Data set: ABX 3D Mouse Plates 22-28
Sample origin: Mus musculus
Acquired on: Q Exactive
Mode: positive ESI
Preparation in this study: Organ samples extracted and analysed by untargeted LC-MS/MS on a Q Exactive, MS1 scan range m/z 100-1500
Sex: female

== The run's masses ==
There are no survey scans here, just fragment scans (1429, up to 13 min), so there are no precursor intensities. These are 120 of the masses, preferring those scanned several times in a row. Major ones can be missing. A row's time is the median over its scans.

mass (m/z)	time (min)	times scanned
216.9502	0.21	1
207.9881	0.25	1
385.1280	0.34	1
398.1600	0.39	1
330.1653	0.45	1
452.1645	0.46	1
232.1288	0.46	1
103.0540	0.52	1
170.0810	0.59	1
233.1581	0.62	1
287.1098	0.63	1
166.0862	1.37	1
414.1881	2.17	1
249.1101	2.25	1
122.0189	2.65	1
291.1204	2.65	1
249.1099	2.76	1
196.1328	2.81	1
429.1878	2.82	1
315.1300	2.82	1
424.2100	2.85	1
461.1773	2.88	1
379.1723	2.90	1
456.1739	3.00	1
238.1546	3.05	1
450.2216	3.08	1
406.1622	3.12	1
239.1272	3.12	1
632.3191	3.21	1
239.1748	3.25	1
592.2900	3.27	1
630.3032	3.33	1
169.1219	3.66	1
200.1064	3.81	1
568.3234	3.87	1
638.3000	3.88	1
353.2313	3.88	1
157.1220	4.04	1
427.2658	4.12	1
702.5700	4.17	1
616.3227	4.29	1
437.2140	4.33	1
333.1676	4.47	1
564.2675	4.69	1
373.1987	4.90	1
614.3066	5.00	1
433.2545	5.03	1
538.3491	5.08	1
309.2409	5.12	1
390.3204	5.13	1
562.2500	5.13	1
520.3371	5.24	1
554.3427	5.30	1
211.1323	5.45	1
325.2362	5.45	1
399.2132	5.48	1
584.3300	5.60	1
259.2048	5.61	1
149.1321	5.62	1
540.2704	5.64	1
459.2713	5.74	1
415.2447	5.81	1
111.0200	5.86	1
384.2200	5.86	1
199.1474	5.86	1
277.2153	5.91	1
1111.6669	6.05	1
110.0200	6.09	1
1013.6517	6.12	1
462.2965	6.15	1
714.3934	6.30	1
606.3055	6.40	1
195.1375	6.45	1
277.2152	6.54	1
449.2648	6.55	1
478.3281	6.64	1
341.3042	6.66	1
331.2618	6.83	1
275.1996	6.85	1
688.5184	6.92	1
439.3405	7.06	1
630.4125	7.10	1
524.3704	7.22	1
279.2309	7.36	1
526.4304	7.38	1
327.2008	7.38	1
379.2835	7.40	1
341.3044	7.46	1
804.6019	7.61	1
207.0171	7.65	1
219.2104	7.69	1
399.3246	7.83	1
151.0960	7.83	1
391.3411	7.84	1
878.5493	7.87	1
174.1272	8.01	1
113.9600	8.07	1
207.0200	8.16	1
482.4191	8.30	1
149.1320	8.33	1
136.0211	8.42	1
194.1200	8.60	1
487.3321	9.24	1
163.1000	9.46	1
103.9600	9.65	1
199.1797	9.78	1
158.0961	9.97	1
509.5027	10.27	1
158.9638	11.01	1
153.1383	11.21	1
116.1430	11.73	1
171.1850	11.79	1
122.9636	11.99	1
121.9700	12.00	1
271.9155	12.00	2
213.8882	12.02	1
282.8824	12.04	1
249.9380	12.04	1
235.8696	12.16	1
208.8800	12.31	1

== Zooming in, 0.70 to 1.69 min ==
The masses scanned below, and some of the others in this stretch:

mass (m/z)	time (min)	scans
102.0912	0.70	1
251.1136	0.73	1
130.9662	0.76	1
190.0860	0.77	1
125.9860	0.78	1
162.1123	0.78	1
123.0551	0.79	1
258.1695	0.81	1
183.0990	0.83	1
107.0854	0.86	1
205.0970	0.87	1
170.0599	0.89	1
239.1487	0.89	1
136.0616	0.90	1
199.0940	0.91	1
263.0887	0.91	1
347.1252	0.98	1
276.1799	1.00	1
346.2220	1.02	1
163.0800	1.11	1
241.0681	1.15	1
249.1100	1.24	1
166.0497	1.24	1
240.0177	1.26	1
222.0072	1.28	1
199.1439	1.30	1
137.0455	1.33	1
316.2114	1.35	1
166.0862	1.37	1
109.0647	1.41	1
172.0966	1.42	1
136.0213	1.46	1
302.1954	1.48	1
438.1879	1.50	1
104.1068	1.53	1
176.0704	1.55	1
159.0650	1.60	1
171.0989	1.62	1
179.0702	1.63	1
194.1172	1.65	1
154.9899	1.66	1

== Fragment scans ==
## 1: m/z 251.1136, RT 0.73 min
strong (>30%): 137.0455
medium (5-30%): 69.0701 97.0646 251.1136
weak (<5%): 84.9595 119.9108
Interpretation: Ion C11H15N4O3+, likely [M+H]+ of C11H14N4O3; structure open. This scan alone may not settle the call.
Fragment ions: m/z 69.0701 C5H9+ loss of C6H6N4O3; m/z 97.0646 C6H9O+ loss of C5H6N4O2; m/z 137.0455 C5H5N4O+ loss of C6H10O2; m/z 251.1136 precursor

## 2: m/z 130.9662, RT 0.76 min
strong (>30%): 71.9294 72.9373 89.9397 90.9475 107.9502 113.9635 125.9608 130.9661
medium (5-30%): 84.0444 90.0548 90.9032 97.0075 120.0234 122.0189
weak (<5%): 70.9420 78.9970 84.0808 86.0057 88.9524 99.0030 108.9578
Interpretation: Likely iron adduct ion: FeC2H5NO2+.

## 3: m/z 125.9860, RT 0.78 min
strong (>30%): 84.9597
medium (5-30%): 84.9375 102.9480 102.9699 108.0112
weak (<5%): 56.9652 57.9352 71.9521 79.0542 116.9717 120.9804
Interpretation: Reads as inorganic or metal-containing ion.

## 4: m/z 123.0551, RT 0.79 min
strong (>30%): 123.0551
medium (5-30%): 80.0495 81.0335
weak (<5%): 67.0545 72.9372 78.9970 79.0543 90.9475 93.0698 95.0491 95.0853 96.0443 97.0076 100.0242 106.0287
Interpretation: [M+H]+ of C6H6N2O, probably Nicotinamide, NC(=O)c1cccnc1. Likely class: Pyridines and derivatives.
Chance of each structure for C6H6N2O [M+H]+: Nicotinamide, NC(=O)c1cccnc1 (0.90); other (0.10)
Fragment ions: m/z 67.0545 C5H7+ loss of CN2O; m/z 80.0495 C5H6N+ loss of HNCO; m/z 81.0335 C5H5O+ loss of CH2N2; m/z 96.0443 C5H6NO+ loss of HCN; m/z 106.0287 C6H4NO+ loss of NH3; m/z 123.0551 precursor

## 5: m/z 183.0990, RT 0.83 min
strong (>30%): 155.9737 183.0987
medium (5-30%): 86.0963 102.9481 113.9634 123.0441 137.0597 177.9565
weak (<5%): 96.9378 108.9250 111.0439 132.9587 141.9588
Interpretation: Reads as inorganic or metal-containing ion. This scan alone may not settle the call.

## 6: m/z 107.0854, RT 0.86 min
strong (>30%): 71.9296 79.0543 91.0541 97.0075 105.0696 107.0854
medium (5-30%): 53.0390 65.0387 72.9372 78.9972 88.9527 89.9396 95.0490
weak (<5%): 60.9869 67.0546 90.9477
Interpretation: Tentative composition C8H11+. This scan alone may not settle the call.
Fragment ions: m/z 53.0390 C4H5+ loss of C4H6; m/z 65.0387 C5H5+ loss of C3H6; m/z 67.0546 C5H7+ loss of C3H4; m/z 79.0543 C6H7+ loss of C2H4; m/z 91.0541 C7H7+ loss of CH4; m/z 107.0854 precursor

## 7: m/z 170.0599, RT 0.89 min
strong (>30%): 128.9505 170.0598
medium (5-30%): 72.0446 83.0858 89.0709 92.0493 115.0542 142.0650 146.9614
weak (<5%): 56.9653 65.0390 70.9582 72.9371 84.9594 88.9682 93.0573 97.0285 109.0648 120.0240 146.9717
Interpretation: [M+H-H2O]+ of C11H9NO2; best candidate, uncertain: Indoleacrylic acid, O=C(O)C=Cc1c[nH]c2ccccc12.

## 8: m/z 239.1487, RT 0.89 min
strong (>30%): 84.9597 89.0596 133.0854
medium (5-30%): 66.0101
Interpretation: [M+H]+ of C10H22O6, probably pentaethylene glycol, OCCOCCOCCOCCOCCO.
Chance of each structure for C10H22O6 [M+H]+: pentaethylene glycol, OCCOCCOCCOCCOCCO (0.80); other (0.20)
Fragment ions: m/z 89.0596 C4H9O2+ loss of C6H14O4; m/z 133.0854 C6H13O3+ loss of C4H10O3

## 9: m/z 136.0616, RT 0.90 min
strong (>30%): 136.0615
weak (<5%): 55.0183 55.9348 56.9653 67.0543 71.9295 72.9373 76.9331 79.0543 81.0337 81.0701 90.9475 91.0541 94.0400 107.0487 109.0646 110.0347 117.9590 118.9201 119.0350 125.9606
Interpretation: Tentative composition C5H6N5+.

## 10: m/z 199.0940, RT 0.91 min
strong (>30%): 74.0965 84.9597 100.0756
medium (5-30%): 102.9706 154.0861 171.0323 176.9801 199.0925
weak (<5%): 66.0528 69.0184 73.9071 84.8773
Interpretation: Small ions: 154.0861 C8H12NO2+.

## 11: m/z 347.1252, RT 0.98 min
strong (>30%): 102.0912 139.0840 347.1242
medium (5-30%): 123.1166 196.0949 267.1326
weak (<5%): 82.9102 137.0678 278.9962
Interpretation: Small ions: 123.1166 C9H15+, 102.0912 C5H12NO+.

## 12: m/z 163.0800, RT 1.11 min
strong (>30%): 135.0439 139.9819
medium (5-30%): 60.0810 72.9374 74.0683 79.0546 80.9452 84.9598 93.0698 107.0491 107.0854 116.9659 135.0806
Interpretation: Not annotated.

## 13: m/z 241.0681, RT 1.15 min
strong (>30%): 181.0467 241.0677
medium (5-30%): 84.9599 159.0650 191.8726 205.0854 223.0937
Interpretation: [M+Na]+ of C9H14O6; best candidate, uncertain: triacetin, CC(=O)OCC(COC(C)=O)OC(C)=O. This scan alone may not settle the call.
Chance of each structure for C9H14O6 [M+Na]+: triacetin, CC(=O)OCC(COC(C)=O)OC(C)=O (0.53); other (0.47)
Fragment ions: m/z 159.0650 C7H11O4+ loss of C2H3NaO2; m/z 181.0467 C7H10NaO4+ loss of C2H4O2; m/z 241.0677 precursor

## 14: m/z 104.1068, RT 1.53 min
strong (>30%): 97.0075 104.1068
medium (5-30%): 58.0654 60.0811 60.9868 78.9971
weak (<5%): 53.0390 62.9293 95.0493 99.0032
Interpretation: The ion is C5H14NO+.

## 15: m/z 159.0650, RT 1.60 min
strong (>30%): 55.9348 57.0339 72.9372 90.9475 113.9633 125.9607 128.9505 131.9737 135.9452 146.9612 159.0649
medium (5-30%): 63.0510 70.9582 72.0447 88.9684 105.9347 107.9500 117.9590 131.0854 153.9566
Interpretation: Tentative composition C7H11O4+. Much of the strong signal is not assigned to this ion.

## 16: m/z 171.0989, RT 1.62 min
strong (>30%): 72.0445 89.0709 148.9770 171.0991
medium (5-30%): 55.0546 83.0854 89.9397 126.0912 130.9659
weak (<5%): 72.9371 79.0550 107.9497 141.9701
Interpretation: Small ions: 126.0912 C7H12NO+.

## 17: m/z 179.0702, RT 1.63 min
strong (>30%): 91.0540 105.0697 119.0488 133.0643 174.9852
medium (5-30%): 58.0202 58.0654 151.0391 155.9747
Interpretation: Mass differences fit C2H4 to 151.0391, CH2O2 to 133.0643, C2H4O2 to 119.0488, C2H2O3 to 105.0697. Small ions: 105.0697 C8H9+, 91.0540 C7H7+, 58.0654 C3H8N+. Possible markers: 91.0540 (benzyl or tropylium).

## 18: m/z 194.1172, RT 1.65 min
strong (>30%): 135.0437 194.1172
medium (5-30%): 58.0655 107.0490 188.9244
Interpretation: [M]+ of C11H16NO2; best candidate, uncertain: (4-carboxyphenyl)methyl-trimethylazanium, C[N+](C)(C)Cc1ccc(C(=O)O)cc1.
Chance of each structure for C11H16NO2 [M]+: (4-carboxyphenyl)methyl-trimethylazanium, C[N+](C)(C)Cc1ccc(C(=O)O)cc1 (0.57); (3-carboxyphenyl)methyl-trimethylazanium, C[N+](C)(C)Cc1cccc(C(=O)O)c1 (0.06); other (0.37)
Fragment ions: m/z 58.0655 C3H8N+ loss of C8H8O2; m/z 107.0490 C7H7O+ loss of C4H9NO; m/z 135.0437 C8H7O2+ loss of C3H9N; m/z 194.1172 precursor

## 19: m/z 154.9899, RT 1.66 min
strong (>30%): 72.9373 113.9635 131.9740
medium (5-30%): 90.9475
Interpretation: Reads as inorganic or metal-containing ion.

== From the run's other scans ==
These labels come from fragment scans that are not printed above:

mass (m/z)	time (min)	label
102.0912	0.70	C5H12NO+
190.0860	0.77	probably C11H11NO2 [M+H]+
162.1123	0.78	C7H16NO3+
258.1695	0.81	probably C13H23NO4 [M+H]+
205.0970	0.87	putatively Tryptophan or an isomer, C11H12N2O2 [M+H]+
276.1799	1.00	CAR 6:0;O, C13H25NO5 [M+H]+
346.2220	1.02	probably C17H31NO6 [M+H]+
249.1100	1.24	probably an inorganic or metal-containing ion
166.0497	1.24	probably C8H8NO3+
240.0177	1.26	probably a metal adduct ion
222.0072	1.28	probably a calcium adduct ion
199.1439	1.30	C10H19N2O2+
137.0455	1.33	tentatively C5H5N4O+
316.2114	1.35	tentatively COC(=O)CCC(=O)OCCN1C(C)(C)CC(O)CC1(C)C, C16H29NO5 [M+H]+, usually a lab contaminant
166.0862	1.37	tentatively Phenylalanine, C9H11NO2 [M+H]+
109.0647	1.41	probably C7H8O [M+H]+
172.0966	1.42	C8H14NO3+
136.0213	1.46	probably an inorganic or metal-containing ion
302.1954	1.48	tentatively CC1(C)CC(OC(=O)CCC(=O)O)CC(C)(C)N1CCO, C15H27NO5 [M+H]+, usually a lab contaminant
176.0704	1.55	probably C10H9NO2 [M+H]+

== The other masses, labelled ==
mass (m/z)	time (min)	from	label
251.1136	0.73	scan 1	probably C11H14N4O3 [M+H]+
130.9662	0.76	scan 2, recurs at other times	probably an iron adduct ion (perhaps background, or a peak's tail)
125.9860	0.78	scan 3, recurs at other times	probably an inorganic or metal-containing ion (perhaps background, or a peak's tail)
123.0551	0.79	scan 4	likely Nicotinamide, C6H6N2O [M+H]+
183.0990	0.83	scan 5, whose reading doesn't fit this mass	unknown
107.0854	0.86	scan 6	tentatively C8H11+
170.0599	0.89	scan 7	tentatively Indoleacrylic acid, C11H9NO2 [M+H-H2O]+
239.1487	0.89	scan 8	likely pentaethylene glycol, C10H22O6 [M+H]+, usually a lab contaminant
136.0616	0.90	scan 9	tentatively C5H6N5+
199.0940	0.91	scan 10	unknown
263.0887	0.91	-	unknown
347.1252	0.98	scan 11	unknown
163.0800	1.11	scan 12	unknown
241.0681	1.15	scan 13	tentatively triacetin, C9H14O6 [M+Na]+
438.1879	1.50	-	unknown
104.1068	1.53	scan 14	probably C5H14NO+
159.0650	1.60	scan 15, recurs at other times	tentatively C7H11O4+ (the spectrum may be mixed) (perhaps background, or a peak's tail)
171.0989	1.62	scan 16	unknown
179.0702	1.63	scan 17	unknown
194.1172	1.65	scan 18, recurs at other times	tentatively (4-carboxyphenyl)methyl-trimethylazanium, C11H16NO2 [M]+, usually a lab contaminant (perhaps background, or a peak's tail)
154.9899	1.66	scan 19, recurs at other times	probably an inorganic or metal-containing ion (perhaps background, or a peak's tail)